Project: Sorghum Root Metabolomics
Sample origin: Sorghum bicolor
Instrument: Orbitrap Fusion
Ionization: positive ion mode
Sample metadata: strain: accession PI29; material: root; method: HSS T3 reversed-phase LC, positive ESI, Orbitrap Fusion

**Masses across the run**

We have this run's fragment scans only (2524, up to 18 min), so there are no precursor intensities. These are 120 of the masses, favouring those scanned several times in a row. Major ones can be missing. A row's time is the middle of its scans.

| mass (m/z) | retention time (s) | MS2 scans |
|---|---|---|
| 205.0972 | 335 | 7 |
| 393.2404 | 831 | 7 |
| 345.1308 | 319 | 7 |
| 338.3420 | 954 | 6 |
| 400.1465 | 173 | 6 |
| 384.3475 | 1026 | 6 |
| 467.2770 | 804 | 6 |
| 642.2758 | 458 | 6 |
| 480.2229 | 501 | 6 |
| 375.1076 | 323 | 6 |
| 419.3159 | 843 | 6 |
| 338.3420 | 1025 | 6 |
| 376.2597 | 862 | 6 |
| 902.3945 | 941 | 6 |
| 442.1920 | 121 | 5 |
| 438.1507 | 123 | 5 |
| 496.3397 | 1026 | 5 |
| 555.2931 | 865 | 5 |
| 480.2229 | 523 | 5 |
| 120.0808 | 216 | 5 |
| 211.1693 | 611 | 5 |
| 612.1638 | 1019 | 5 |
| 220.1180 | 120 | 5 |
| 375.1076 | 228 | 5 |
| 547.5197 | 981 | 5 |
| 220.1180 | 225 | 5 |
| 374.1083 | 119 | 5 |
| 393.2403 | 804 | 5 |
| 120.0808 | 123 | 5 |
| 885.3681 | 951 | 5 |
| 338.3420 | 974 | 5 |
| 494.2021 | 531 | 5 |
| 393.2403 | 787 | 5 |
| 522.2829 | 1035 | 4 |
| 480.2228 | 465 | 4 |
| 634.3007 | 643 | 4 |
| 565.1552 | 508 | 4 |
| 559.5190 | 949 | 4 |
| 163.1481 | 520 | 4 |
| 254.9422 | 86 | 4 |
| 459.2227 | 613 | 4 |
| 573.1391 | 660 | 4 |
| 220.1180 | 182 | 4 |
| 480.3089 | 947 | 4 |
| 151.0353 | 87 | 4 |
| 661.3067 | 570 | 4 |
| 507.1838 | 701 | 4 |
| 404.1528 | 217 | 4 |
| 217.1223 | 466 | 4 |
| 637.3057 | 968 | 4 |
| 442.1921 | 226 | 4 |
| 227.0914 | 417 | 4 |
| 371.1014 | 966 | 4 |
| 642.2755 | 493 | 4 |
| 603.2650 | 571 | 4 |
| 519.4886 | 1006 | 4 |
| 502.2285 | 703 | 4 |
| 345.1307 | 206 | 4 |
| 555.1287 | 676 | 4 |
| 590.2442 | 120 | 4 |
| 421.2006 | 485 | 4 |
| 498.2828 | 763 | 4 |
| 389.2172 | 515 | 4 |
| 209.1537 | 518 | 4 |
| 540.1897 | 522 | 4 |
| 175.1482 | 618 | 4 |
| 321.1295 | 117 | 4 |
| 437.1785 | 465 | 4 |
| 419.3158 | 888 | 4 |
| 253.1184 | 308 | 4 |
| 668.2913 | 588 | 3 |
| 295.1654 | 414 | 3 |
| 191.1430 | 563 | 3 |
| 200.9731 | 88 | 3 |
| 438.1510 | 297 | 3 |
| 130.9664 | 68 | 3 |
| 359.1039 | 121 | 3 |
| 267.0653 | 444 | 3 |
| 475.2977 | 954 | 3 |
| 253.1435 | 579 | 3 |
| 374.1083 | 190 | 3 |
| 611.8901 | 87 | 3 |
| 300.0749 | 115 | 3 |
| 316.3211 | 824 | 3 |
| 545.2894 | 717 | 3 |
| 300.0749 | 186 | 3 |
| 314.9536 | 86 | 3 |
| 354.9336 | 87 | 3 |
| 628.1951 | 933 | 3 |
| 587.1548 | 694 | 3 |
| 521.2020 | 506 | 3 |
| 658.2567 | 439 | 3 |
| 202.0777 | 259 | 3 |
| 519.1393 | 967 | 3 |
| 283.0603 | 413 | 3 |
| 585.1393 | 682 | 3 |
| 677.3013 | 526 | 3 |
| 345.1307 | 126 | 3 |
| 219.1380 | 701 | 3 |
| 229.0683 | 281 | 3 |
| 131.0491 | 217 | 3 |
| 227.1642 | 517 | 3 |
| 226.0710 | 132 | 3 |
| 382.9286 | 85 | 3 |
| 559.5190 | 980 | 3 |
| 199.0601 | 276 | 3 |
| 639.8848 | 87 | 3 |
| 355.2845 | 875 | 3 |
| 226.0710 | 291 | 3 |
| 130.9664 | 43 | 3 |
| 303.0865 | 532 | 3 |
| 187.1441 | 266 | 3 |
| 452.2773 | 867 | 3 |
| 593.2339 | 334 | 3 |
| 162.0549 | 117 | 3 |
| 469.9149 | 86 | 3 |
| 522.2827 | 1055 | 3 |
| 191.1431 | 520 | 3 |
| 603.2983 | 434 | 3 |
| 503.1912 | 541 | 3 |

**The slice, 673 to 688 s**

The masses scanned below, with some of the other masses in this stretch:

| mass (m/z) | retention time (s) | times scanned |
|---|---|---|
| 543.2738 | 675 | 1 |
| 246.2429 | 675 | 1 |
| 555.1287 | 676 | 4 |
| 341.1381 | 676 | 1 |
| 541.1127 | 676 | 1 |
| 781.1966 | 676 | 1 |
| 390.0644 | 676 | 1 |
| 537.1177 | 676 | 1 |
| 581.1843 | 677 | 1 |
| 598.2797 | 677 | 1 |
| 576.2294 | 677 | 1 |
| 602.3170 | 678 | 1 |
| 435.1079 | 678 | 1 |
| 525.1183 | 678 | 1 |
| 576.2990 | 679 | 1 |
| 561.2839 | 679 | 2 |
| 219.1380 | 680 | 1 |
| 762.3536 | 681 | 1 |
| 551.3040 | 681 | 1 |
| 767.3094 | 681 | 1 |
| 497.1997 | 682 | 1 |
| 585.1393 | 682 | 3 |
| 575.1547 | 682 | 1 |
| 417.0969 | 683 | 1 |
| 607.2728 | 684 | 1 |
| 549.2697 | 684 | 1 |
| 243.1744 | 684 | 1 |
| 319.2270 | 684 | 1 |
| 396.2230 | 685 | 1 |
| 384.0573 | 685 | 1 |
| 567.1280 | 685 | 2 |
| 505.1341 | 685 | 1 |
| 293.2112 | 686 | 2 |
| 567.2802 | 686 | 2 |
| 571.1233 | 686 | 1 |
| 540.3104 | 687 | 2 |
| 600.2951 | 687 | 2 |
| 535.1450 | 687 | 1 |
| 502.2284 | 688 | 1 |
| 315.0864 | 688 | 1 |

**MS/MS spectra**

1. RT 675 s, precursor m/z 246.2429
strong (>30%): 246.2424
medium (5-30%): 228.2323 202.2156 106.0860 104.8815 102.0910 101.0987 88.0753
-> Composition C14H32NO2+; not identified further.
Assigned peaks: 202.2156 = C12H28NO+ (C2H4O lost); 228.2323 = C14H30NO+ (H2O lost); 246.2424 = precursor

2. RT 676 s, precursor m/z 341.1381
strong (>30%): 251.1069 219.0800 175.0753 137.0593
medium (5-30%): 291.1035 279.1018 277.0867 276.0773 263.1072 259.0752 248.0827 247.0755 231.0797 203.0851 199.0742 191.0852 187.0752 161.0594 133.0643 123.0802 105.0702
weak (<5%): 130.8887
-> Composition C20H21O5+; not identified further.
Assigned peaks: 105.0702 = C8H9+; 123.0802 = C8H11O+; 133.0643 = C9H9O+; 137.0593 = C8H9O2+; 161.0594 = C10H9O2+; 175.0753 = C11H11O2+; 187.0752 = C12H11O2+; 191.0852 = C15H11+; 199.0742 = C13H11O2+; 203.0851 = C16H11+; 219.0800 = C16H11O+; 231.0797 = C17H11O+; 248.0827 = C17H12O2+•; 259.0752 = C18H11O2+; 276.0773 = C18H12O3+•
Ranked candidates for C20H22O6 [M+H-H2O]+: 0.09 Dehydrodiconiferyl alcohol, COc1cc(C2Oc3c(OC)cc(C=CCO)cc3C2CO)ccc1O; 0.03 COc1cc(C2Oc3cc(C=CCO)cc(OC)c3C2CO)ccc1O; 0.88 none of these

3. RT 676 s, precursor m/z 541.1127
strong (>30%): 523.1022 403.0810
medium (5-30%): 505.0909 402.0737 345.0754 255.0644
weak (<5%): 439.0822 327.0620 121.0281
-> Ion C30H21O10+, likely [M+H]+ of C30H20O10; structure open.

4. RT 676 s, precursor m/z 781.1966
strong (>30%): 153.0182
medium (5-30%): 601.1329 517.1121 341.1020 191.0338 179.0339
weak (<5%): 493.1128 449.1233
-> Ion formula probably C38H37O18+.
Assigned peaks: 153.0182 = C7H5O4+; 179.0339 = C9H7O4+; 191.0338 = C10H7O4+; 517.1121 = C28H21O10+; 601.1329 = C32H25O12+

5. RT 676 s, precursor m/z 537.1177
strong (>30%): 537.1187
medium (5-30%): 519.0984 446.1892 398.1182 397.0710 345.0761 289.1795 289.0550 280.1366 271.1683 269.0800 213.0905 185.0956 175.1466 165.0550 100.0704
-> Ion formula probably C31H21O9+. This ion alone may not settle the call.

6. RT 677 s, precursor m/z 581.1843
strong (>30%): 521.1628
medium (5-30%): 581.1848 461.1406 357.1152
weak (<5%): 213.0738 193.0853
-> Ion C25H34NaO14+, likely [M+Na]+ of C25H34O14; structure open.
Assigned peaks: 193.0853 = C11H13O3+; 357.1152 = C14H22NaO9+; 461.1406 = C21H26NaO10+; 521.1628 = C25H29O12+; 581.1848 = precursor

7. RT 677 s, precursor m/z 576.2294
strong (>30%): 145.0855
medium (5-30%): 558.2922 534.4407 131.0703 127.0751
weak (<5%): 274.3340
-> Elutes with scan 6, and the two masses fit one molecule, C25H34O14, as [M+Na]+ there and [M+NH4]+ here. So this ion is probably C25H38NO14+.
Assigned peaks: 127.0751 = C7H11O2+; 131.0703 = C6H11O3+; 145.0855 = C7H13O3+

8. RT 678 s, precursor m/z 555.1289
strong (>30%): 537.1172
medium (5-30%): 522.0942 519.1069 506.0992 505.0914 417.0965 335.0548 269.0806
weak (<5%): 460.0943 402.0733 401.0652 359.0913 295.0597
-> Ion C31H23O10+, likely [M+H]+ of C31H22O10; structure open.
Assigned peaks: 269.0806 = C16H13O4+; 335.0548 = C19H11O6+; 401.0652 = C23H13O7+; 417.0965 = C24H17O7+; 505.0914 = C30H17O8+; 519.1069 = C31H19O8+ (2 H2O lost); 537.1172 = C31H21O9+ (H2O lost)

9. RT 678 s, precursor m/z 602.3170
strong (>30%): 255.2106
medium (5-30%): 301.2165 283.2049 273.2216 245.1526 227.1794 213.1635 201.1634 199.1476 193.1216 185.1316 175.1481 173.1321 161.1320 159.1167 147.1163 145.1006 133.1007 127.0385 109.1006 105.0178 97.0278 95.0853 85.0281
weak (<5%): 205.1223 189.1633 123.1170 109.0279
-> Ion C29H48NO12+, likely [M+NH4]+ of C29H44O12; structure open.
Assigned peaks: 85.0281 = C4H5O2+; 95.0853 = C7H11+; 97.0278 = C5H5O2+; 105.0178 = C3H5O4+; 109.0279 = C6H5O2+; 109.1006 = C8H13+; 123.1170 = C9H15+; 127.0385 = C6H7O3+; 133.1007 = C10H13+; 145.1006 = C11H13+; 147.1163 = C11H15+; 159.1167 = C12H15+; 161.1320 = C12H17+; 173.1321 = C13H17+; 175.1481 = C13H19+; 185.1316 = C14H17+; 189.1633 = C14H21+; 193.1216 = C12H17O2+; 199.1476 = C15H19+; 201.1634 = C15H21+; 205.1223 = C13H17O2+; 213.1635 = C16H21+; 227.1794 = C17H23+; 245.1526 = C16H21O2+; 255.2106 = C19H27+; 283.2049 = C20H27O+

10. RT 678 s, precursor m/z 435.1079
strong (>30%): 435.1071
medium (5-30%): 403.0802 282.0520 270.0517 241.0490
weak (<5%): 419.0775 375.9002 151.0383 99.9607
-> Mass differences fit CH4O to 403.0802. Formula candidates: C24H19O8+ 0.87. If right, neutral C24H18O8, [M+H]+. Assuming C24H19O8+: peaks explained: 403.0802 C23H15O7+, 241.0490 C14H9O4+, 151.0383 C8H7O3+. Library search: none.

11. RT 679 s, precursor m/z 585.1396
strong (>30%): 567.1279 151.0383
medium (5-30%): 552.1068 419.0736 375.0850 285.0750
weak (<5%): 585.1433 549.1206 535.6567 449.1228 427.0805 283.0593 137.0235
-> Ion formula probably C32H25O11+.
Assigned peaks: 151.0383 = C8H7O3+; 283.0593 = C16H11O5+; 285.0750 = C16H13O5+; 375.0850 = C22H15O6+; 419.0736 = C23H15O8+; 427.0805 = C25H15O7+; 449.1228 = C25H21O8+; 567.1279 = C32H23O10+ (H2O lost); 585.1433 = precursor

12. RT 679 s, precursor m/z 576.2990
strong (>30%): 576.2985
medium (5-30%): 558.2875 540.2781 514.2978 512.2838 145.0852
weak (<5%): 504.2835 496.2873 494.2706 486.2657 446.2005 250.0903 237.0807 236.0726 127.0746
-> Fragments with one fitting formula: 145.0852 C7H13O3+, 127.0746 C7H11O2+. No formula scored well. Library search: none.

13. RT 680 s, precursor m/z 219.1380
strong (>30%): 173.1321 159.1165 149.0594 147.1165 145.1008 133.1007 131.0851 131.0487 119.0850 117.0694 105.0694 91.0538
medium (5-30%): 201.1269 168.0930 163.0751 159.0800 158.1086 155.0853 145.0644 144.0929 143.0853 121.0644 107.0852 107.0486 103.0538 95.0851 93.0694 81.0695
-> Composition C14H19O2+; not identified further.
Assigned peaks: 81.0695 = C6H9+; 91.0538 = C7H7+; 93.0694 = C7H9+; 95.0851 = C7H11+; 103.0538 = C8H7+; 105.0694 = C8H9+; 107.0486 = C7H7O+; 107.0852 = C8H11+; 117.0694 = C9H9+; 119.0850 = C9H11+; 121.0644 = C8H9O+ (C6H10O lost); 131.0487 = C9H7O+ (C5H12O lost); 131.0851 = C10H11+ (C4H8O2 lost); 133.1007 = C10H13+ (C4H6O2 lost); 143.0853 = C11H11+ (C3H8O2 lost); 144.0929 = C11H12+•; 145.0644 = C10H9O+ (C4H10O lost); 145.1008 = C11H13+ (C3H6O2 lost); 147.1165 = C11H15+ (C3H4O2 lost); 149.0594 = C9H9O2+ (C5H10 lost); 155.0853 = C12H11+; 158.1086 = C12H14+•; 159.0800 = C11H11O+ (C3H8O lost); 159.1165 = C12H15+ (C2H4O2 lost); 163.0751 = C10H11O2+ (C4H8 lost); 168.0930 = C13H12+•; 173.1321 = C13H17+ (CH2O2 lost); 201.1269 = C14H17O+ (H2O lost)

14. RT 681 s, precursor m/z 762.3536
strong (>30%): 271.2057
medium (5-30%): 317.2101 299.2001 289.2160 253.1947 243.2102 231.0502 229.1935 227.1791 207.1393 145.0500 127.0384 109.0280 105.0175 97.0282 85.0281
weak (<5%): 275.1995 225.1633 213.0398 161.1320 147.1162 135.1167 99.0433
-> Ion C35H56NO17+, likely [M+NH4]+ of C35H52O17; structure open. Likely class: Prenol lipids.
Assigned peaks: 85.0281 = C4H5O2+; 97.0282 = C5H5O2+; 105.0175 = C3H5O4+; 109.0280 = C6H5O2+; 127.0384 = C6H7O3+; 145.0500 = C6H9O4+; 147.1162 = C11H15+; 161.1320 = C12H17+; 225.1633 = C17H21+; 227.1791 = C17H23+; 229.1935 = C17H25+; 243.2102 = C18H27+; 253.1947 = C19H25+; 271.2057 = C19H27O+; 289.2160 = C19H29O2+; 299.2001 = C20H27O2+; 317.2101 = C20H29O3+

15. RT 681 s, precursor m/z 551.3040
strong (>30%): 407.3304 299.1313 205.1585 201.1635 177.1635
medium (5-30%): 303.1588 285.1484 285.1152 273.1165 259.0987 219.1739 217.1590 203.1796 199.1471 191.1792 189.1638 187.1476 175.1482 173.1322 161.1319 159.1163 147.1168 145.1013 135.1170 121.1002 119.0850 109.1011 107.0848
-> Ion formula probably C30H47O7S+.
Assigned peaks: 107.0848 = C8H11+; 109.1011 = C8H13+; 119.0850 = C9H11+; 121.1002 = C9H13+; 135.1170 = C10H15+; 145.1013 = C11H13+; 147.1168 = C11H15+; 159.1163 = C12H15+; 161.1319 = C12H17+; 173.1322 = C13H17+; 175.1482 = C13H19+; 177.1635 = C13H21+; 187.1476 = C14H19+; 189.1638 = C14H21+; 191.1792 = C14H23+; 199.1471 = C15H19+; 201.1635 = C15H21+; 203.1796 = C15H23+; 205.1585 = C14H21O+; 219.1739 = C15H23O+; 259.0987 = C12H19O4S+; 285.1152 = C14H21O4S+; 285.1484 = C18H21O3+; 303.1588 = C18H23O4+; 407.3304 = C29H43O+

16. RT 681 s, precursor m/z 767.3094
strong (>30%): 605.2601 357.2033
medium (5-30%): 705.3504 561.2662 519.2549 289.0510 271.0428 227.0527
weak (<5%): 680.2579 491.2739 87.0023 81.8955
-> Elutes with scan 14, and the two masses fit one molecule, C35H52O17, as [M+NH4]+ there and [M+Na]+ here. The ion is then C35H52NaO17+.
Assigned peaks: 227.0527 = C8H12NaO6+; 357.2033 = C20H30NaO4+; 491.2739 = C29H40NaO5+; 519.2549 = C26H40NaO9+

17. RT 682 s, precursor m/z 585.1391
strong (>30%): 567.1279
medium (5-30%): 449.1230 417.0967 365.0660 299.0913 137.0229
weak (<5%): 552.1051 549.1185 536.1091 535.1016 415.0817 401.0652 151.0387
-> Ion formula probably C32H25O11+.
Assigned peaks: 137.0229 = C7H5O3+; 299.0913 = C17H15O5+; 401.0652 = C23H13O7+; 417.0967 = C24H17O7+; 535.1016 = C31H19O9+; 567.1279 = C32H23O10+ (H2O lost)

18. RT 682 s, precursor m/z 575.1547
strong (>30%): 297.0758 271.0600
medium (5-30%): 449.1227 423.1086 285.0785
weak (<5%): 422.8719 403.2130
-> Ion C31H27O11+, likely [M+H]+ of C31H26O11; structure open.
Assigned peaks: 271.0600 = C15H11O5+; 449.1227 = C25H21O8+

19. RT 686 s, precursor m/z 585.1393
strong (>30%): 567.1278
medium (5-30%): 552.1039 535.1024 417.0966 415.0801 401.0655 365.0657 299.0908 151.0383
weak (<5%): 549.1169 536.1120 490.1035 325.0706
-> Ion C32H25O11+, likely [M+H]+ of C32H24O11; structure open.
Assigned peaks: 151.0383 = C8H7O3+; 299.0908 = C17H15O5+; 415.0801 = C24H15O7+; 417.0966 = C24H17O7+; 549.1169 = C32H21O9+ (2 H2O lost); 567.1278 = C32H23O10+ (H2O lost)

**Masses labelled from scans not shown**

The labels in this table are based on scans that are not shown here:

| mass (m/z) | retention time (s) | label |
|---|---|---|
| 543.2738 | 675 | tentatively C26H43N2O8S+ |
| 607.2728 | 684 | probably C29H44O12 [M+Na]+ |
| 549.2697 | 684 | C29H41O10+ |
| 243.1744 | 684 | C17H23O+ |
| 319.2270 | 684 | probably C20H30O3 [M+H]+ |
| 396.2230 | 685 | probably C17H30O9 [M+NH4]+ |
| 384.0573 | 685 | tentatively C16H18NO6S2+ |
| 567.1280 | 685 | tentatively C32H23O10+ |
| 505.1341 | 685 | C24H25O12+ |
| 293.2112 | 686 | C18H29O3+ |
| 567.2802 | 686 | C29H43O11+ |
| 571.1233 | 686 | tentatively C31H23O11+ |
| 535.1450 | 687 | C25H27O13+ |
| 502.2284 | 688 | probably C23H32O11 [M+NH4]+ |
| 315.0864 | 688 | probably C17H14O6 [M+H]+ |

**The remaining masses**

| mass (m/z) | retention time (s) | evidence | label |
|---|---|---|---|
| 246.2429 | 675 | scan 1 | C14H32NO2+ |
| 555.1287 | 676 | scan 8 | probably C31H22O10 [M+H]+ |
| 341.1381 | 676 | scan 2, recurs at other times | C20H21O5+ (perhaps background, or a peak's tail) |
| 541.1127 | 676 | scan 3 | probably C30H20O10 [M+H]+ |
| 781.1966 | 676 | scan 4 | tentatively C38H37O18+ |
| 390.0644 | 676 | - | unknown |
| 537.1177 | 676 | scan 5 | tentatively C31H21O9+ |
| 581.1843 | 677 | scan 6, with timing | probably [M+Na]+ of the molecule that gives 576.2294 (C25H34O14) |
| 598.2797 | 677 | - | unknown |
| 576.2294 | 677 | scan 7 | probably C25H34O14 [M+NH4]+ |
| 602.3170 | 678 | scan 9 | probably C29H44O12 [M+NH4]+ |
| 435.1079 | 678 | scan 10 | unknown |
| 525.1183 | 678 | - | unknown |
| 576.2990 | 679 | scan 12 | unknown |
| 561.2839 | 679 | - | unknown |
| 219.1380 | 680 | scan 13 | C14H19O2+ |
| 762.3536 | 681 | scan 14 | probably C35H52O17 [M+NH4]+ |
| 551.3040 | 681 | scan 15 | tentatively C30H47O7S+ |
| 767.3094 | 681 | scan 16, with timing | probably [M+Na]+ of the molecule that gives 762.3536 (C35H52O17) |
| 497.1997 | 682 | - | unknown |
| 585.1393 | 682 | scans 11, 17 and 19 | probably C32H24O11 [M+H]+ |
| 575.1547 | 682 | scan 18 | probably C31H26O11 [M+H]+ |
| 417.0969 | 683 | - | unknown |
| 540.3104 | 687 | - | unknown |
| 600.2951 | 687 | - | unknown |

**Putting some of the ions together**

- At 677 s, 2 masses probably come from one molecule, C25H34O14: 576.2294 [M+NH4]+ and 581.1843 [M+Na]+.
- At 681 s, 2 masses probably come from one molecule, C35H52O17: 762.3536 [M+NH4]+ and 767.3094 [M+Na]+.